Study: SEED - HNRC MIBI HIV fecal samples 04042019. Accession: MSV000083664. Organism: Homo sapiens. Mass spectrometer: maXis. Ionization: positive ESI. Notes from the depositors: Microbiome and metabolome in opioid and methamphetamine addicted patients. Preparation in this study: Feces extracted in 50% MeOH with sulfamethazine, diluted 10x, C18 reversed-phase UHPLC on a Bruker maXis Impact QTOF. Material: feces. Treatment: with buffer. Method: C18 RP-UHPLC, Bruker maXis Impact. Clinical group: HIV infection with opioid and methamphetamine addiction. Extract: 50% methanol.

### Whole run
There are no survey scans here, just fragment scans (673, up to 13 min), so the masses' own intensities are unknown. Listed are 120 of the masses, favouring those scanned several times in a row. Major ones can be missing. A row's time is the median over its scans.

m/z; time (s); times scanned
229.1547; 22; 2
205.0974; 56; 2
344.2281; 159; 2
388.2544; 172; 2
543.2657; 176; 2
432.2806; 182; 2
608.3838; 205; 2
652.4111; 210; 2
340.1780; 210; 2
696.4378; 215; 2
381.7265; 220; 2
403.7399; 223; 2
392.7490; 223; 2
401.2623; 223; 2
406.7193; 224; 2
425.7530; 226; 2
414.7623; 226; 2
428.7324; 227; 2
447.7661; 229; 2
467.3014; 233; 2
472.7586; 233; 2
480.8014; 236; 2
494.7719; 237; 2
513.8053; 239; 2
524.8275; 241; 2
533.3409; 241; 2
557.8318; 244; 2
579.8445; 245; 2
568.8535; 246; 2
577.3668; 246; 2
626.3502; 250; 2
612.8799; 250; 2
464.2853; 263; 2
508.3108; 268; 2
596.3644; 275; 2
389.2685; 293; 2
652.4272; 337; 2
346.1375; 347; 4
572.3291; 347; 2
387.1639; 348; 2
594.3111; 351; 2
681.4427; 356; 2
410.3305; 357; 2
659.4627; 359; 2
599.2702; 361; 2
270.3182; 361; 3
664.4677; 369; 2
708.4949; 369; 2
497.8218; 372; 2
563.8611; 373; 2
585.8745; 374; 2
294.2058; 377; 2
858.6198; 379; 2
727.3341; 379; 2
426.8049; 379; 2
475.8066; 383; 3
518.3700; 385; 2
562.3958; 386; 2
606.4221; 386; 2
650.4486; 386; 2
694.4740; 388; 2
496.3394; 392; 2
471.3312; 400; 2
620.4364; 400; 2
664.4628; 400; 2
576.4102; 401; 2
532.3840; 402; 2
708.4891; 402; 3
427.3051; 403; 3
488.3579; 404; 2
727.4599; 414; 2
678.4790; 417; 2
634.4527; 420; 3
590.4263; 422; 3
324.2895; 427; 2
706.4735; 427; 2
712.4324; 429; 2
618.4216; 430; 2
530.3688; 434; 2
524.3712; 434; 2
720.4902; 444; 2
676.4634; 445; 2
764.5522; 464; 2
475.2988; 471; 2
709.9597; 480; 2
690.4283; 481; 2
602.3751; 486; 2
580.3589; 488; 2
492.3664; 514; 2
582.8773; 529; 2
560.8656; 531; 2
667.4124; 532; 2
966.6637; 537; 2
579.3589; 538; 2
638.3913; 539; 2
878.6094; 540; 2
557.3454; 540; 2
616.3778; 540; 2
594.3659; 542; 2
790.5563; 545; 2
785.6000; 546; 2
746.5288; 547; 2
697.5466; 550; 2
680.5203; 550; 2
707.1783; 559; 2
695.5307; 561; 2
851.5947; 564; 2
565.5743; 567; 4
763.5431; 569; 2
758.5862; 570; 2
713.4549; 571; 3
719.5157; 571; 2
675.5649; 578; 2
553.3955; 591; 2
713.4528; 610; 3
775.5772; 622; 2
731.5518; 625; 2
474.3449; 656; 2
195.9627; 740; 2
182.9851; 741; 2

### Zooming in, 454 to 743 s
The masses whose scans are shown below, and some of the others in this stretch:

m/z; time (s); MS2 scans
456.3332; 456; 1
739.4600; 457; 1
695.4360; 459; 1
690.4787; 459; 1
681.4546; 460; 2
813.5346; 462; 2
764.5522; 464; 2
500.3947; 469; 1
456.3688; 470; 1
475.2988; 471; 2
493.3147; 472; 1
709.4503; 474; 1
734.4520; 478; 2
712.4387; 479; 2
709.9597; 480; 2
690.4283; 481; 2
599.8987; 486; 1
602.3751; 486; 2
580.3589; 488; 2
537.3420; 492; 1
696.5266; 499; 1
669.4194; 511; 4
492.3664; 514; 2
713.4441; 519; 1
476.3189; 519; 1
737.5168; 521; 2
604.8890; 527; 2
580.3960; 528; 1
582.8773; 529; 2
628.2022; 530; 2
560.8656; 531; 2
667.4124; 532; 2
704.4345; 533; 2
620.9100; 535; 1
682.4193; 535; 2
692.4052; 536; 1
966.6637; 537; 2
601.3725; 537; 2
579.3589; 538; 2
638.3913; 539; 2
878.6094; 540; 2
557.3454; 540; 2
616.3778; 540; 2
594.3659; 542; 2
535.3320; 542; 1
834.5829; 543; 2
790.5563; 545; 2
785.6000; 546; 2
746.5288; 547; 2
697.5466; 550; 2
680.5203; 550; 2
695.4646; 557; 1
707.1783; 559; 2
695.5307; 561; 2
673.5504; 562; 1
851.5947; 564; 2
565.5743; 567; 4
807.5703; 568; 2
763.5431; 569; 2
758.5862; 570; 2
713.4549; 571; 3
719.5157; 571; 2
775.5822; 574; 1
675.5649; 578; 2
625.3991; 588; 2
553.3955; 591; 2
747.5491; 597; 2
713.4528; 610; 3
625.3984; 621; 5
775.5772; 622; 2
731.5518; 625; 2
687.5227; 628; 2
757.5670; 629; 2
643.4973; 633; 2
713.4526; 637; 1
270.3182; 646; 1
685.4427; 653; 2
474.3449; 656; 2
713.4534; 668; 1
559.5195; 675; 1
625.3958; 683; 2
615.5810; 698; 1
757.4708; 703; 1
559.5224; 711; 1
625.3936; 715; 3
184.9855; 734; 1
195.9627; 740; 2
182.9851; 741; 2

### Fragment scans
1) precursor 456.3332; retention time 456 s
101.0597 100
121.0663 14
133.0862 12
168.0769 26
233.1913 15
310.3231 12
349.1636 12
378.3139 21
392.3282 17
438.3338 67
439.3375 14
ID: Tentative composition C25H46NO6+. Estimated probability 0.69.
Peak formulas, by exact mass: 378.3139: C24H42O3+• | 233.1913: C16H25O+ | 101.0597: C5H9O2+

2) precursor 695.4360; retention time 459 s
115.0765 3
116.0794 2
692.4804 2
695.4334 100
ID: Composition C36H64NaO11+; not identified further. Another ion of the same compound would help confirm this.

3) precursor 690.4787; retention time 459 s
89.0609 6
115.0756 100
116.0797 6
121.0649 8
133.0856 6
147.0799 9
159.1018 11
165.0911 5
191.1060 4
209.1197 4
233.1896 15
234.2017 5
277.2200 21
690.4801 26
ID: Tentatively CCCCCCCCc1ccc(OCCOCCOCCOCCOCCOCCOCCOCCOCCOC(=O)CCC)cc1 (C36H64O11, [M+NH4]+). Estimated probability 0.61.
Possible structures (probability): CCCCCCCCc1ccc(OCCOCCOCCOCCOCCOCCOCCOCCOCCOC(=O)CCC)cc1 as [M+NH4]+: 61% | C=COCCOCCOCCOCCOCCOCCOCCOCCOCCOCCOc1ccc(CCCCCCCC)cc1 as [M+NH4]+: 6% | CCCCCCCCc1ccc(OCCOCCOCCOCCOCCOCCOCCOCCOCCOCCOCCN)cc1 as [M+H]+: 5% | not listed: 28%
Peak formulas, by exact mass: 690.4801: C36H68NO11+ (precursor) | 233.1896: C16H25O+ | 165.0911: C10H13O2+ | 159.1018: C8H15O3+ | 121.0649: C8H9O+ | 115.0756: C6H11O2+ | 89.0609: C4H9O2+

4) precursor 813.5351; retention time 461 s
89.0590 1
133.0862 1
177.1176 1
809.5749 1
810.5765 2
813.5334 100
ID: Composition C42H78NaO13+; not identified further. Another ion of the same compound would help confirm this.

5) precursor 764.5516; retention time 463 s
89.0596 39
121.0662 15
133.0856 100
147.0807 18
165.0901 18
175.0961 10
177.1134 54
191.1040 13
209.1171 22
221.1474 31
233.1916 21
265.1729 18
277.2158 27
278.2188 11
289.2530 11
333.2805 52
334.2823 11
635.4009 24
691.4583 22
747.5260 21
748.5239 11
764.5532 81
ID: Ion C40H78NO12+, likely [M+NH4]+ of C40H74O12; structure open. Estimated probability 0.92. Class: Benzene and substituted derivatives.
Peak formulas, by exact mass: 764.5532: C40H78NO12+ (precursor) | 748.5239: C39H74NO12+ loss of CH4 | 747.5260: C40H75O12+ loss of NH3 | 635.4009: C32H59O12+ | 333.2805: C22H37O2+ | 289.2530: C20H33O+ | 277.2158: C18H29O2+ | 233.1916: C16H25O+ | 209.1171: C12H17O3+ | 147.0807: C10H11O+ | 121.0662: C8H9O+ | 89.0596: C4H9O2+

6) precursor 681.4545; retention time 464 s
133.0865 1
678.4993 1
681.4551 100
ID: Ion C36H66NaO10+, likely [M+Na]+ of C36H66O10; structure open. Another ion of the same compound would help confirm this. Estimated probability 0.88.

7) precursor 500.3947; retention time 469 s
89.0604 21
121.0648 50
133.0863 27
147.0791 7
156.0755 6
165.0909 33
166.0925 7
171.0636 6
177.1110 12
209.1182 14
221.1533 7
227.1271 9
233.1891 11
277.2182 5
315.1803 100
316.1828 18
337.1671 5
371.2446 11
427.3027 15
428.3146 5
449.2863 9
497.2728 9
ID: Ion C28H54NO6+, likely [M+NH4]+ of C28H50O6; structure open. Estimated probability 0.98.
Possible structures for C28H50O6 [M+NH4]+ (probability): CC(C)(C)CC(C)(C)c1ccc(OCCOCCOCCOCCOCCOC(C)(C)C)cc1 (in silico): 19% | not listed: 81%
Peak formulas, by exact mass: 371.2446: C20H35O6+ | 315.1803: C16H27O6+ | 221.1533: C14H21O2+ | 209.1182: C12H17O3+ | 165.0909: C10H13O2+ | 121.0648: C8H9O+

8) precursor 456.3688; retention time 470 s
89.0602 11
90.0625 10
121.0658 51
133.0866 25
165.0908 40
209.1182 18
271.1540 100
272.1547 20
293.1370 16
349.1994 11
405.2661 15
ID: Ion C26H50NO5+, likely [M+NH4]+ of C26H46O5; structure open. Estimated probability 0.97. Class: Benzene and substituted derivatives.
Possible structures for C26H46O5 [M+NH4]+ (probability): CC(C)(C)CC(C)(C)c1ccc(OCCOCCOCCOCCOC(C)(C)C)cc1 (in silico): 13% | not listed: 87%
Peak formulas, by exact mass: 271.1540: C14H23O5+ | 209.1182: C12H17O3+ | 165.0908: C10H13O2+ | 121.0658: C8H9O+

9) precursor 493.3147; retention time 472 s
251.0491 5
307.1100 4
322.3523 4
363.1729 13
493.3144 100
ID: Composition C26H46NaO7+; not identified further. Another ion of the same compound would help confirm this.

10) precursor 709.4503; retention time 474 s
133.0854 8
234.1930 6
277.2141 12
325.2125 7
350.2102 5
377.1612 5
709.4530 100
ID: Ion C37H66NaO11+, likely [M+Na]+ of C37H66O11; structure open. Another ion of the same compound would help confirm this. Estimated probability 0.87.
Peak formulas, by exact mass: 709.4530: C37H66NaO11+ (precursor) | 377.1612: C20H25O7+ | 350.2102: C20H30O5+• | 277.2141: C16H30NaO2+

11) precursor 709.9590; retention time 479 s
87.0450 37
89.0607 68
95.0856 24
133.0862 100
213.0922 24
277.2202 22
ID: Fragments with one fitting formula: 95.0856 C7H11+, 89.0607 C4H9O2+, 87.0450 C4H7O2+. Commonly read as 89.0607 (polyethylene glycol unit), though other structures fit. Formula: undetermined. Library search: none.

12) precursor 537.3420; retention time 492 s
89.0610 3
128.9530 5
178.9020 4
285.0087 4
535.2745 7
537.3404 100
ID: Likely siloxane background ion. This scan alone may not settle the call. Estimated probability 0.83.

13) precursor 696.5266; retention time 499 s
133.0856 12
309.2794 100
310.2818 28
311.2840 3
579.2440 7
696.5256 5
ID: Tentatively CCCCCCCCC=CCCCCCCCC(=O)OCCOCCOCCOCCOCCOCCOCCOCCOCCO or a related isomer (C36H70O11, [M+NH4]+). Estimated probability 0.60. Class: Fatty Acyls.
Peak formulas, by exact mass: 696.5256: C36H74NO11+ (precursor) | 309.2794: C20H37O2+

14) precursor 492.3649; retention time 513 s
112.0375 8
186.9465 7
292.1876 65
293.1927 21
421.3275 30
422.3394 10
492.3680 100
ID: Tentative composition C27H51NNaO5+. Another ion of the same compound would help confirm this.

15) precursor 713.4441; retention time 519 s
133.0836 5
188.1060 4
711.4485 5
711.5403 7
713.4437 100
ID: Tentative composition C36H66NaO12+. Another ion of the same compound would help confirm this.

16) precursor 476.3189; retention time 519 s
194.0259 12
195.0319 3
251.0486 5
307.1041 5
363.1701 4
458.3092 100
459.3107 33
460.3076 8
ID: Tentative composition C28H46NO3S+. Estimated probability 0.53.
Peak formulas, by exact mass: 458.3092: C28H44NO2S+ loss of H2O

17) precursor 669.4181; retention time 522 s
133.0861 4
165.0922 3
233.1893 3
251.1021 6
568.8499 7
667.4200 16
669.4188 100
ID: Tentative composition C34H62NaO11+. Another ion of the same compound would help confirm this.

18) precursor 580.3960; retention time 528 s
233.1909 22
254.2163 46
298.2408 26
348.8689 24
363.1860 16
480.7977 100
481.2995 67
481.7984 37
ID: Tentative composition C29H59NO8P+.

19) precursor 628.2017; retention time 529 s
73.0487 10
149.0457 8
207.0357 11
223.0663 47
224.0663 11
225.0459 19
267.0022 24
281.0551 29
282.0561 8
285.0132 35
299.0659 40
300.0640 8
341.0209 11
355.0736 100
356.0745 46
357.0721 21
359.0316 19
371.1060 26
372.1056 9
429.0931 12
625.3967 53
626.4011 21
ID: Likely siloxane background ion. Estimated probability 0.95.

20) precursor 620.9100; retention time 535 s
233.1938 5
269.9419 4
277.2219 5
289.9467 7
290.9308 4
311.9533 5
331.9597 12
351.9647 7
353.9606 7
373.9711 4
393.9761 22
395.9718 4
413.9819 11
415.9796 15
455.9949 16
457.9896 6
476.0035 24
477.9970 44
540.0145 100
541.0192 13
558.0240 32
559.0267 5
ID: Likely inorganic or metal-containing ion. Estimated probability 0.80.

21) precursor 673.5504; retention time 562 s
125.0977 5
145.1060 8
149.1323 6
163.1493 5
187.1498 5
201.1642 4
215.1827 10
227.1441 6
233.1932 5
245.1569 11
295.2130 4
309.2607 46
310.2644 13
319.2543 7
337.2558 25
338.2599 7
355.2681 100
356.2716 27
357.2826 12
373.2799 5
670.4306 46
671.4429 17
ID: Fragments with one fitting formula: 163.1493 C12H19+, 149.1323 C11H17+. Formula: undetermined. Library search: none.

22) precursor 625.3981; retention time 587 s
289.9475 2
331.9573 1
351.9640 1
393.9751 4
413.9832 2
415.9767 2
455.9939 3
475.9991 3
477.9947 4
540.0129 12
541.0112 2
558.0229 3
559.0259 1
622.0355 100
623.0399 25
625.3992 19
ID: Tentative composition C34H57O10+. This spectrum alone may not be enough to confirm it. Much of the strong signal is not assigned to this ion.

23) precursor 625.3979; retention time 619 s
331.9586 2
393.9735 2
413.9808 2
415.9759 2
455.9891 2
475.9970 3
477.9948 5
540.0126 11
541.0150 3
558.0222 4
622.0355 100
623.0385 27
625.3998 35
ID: Tentative composition C34H57O10+. This spectrum alone may not be enough to confirm it. Much of the strong signal is not assigned to this ion.

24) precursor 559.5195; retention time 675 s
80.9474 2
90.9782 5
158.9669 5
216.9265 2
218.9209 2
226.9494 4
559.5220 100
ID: Likely inorganic or metal-containing ion. Estimated probability 0.80.

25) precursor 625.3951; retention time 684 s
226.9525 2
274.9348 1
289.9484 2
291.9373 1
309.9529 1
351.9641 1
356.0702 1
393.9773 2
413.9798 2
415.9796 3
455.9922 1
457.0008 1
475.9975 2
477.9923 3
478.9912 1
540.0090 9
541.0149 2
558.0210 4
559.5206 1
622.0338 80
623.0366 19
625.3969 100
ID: Tentative composition C32H58NaO10+. Another ion of the same compound would help confirm this.

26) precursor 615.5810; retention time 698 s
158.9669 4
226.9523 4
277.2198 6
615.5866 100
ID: Likely inorganic or metal-containing ion. This scan alone may not settle the call. Estimated probability 0.78.

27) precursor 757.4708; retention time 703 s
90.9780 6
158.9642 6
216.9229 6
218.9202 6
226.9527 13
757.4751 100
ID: Tentative composition C38H70NaO13+. Another ion of the same compound would help confirm this.

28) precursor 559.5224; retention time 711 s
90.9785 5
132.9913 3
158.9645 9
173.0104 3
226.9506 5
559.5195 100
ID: Likely inorganic or metal-containing ion. Estimated probability 0.65.

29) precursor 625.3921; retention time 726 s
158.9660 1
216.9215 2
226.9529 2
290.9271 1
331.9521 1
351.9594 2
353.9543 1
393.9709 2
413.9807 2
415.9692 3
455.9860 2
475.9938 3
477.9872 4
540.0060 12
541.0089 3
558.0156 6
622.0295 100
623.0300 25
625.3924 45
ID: Composition C32H58NaO10+; not identified further. Another ion of the same compound would help confirm this. Much of the strong signal is not assigned to this ion.

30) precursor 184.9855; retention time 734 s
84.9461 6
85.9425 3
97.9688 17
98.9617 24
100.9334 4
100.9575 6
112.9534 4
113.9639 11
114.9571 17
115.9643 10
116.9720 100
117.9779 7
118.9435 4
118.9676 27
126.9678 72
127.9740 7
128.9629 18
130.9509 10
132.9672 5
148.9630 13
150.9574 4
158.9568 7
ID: Likely inorganic or metal-containing ion. Estimated probability 0.80.

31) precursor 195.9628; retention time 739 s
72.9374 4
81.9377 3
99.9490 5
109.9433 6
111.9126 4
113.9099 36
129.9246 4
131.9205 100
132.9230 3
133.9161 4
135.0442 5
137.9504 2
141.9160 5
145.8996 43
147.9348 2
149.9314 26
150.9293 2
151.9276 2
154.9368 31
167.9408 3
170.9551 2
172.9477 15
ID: Likely inorganic or metal-containing ion. Estimated probability 0.80.

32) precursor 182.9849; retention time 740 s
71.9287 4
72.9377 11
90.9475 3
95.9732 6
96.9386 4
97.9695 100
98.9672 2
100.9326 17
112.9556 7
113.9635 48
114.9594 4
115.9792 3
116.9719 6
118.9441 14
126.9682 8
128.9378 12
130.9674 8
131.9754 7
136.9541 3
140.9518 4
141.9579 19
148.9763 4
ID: Likely inorganic or metal-containing ion. Estimated probability 0.80.

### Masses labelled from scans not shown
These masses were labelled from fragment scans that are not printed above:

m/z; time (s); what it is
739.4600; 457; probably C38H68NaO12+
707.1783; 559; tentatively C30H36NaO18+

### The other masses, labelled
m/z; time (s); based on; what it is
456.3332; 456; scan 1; tentatively C25H46NO6+
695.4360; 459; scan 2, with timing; probably [M+Na]+ of the molecule that gives 690.4787 (C36H64O11), usually a lab contaminant
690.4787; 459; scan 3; tentatively CCCCCCCCc1ccc(OCCOCCOCCOCCOCCOCCOCCOCCOCCOC(=O)CCC)cc1, C36H64O11 [M+NH4]+, usually a lab contaminant
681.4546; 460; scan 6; probably C36H66O10 [M+Na]+
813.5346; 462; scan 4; probably C42H78NaO13+
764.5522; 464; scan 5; probably C40H74O12 [M+NH4]+
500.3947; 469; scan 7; probably C28H50O6 [M+NH4]+
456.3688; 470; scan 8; probably C26H46O5 [M+NH4]+
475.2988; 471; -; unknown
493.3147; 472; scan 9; probably C26H46NaO7+
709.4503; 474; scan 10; probably C37H66O11 [M+Na]+
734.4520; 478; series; likely an ethoxylated polymer, in a series 44.026 Da apart in neutral mass
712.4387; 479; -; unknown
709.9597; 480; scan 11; unknown
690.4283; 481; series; likely an ethoxylated polymer, in a series 44.026 Da apart in neutral mass
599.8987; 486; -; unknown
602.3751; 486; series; likely an ethoxylated polymer, in a series 44.026 Da apart in neutral mass
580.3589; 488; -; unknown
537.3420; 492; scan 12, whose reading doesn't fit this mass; unknown
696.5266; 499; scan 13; tentatively CCCCCCCCC=CCCCCCCCC(=O)OCCOCCOCCOCCOCCOCCOCCOCCOCCO or an isomer, C36H70O11 [M+NH4]+, usually a lab contaminant
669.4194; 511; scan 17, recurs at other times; tentatively C34H62NaO11+ (perhaps background, or a peak's tail)
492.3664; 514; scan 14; tentatively C27H51NNaO5+
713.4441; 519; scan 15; tentatively C36H66NaO12+
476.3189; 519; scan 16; tentatively C28H46NO3S+
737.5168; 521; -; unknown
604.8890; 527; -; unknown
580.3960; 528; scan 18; tentatively C29H59NO8P+
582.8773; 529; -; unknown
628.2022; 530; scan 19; probably a siloxane background ion
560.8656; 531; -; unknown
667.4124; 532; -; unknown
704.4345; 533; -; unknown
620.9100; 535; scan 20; probably an inorganic or metal-containing ion
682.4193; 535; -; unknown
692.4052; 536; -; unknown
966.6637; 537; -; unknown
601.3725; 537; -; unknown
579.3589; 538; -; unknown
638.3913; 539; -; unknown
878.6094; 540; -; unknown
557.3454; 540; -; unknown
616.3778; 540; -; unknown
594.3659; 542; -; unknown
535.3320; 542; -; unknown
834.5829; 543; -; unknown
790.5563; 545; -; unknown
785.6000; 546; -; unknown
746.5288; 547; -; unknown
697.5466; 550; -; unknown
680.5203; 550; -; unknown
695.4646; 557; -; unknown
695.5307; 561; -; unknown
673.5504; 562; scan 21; unknown
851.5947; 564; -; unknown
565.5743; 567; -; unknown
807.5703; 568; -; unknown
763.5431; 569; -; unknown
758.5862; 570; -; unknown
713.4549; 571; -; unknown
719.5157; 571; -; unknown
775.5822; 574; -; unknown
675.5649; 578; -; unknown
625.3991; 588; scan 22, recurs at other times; tentatively C34H57O10+ (the spectrum may be mixed) (perhaps background, or a peak's tail)
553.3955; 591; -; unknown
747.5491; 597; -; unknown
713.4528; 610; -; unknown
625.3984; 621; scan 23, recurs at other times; tentatively C34H57O10+ (the spectrum may be mixed) (perhaps background, or a peak's tail)
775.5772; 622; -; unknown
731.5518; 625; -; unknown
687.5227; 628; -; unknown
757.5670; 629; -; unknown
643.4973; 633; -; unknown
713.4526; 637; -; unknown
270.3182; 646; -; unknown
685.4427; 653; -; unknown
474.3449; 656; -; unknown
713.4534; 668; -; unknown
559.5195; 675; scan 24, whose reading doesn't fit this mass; unknown
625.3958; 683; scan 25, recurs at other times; tentatively C32H58NaO10+ (perhaps background, or a peak's tail)
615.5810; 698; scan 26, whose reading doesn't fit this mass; unknown
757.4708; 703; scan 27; tentatively C38H70NaO13+
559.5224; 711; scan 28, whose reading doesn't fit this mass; unknown
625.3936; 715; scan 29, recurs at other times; probably C32H58NaO10+ (the spectrum may be mixed) (perhaps background, or a peak's tail)
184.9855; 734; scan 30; probably an inorganic or metal-containing ion
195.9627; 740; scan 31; probably an inorganic or metal-containing ion
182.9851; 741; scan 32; probably an inorganic or metal-containing ion

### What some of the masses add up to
- At 459 s, 2 masses probably come from one molecule, tentatively CCCCCCCCc1ccc(OCCOCCOCCOCCOCCOCCOCCOCCOCCOC(=O)CCC)cc1 (C36H64O11), usually a lab contaminant: 690.4787 [M+NH4]+ and 695.4360 [M+Na]+.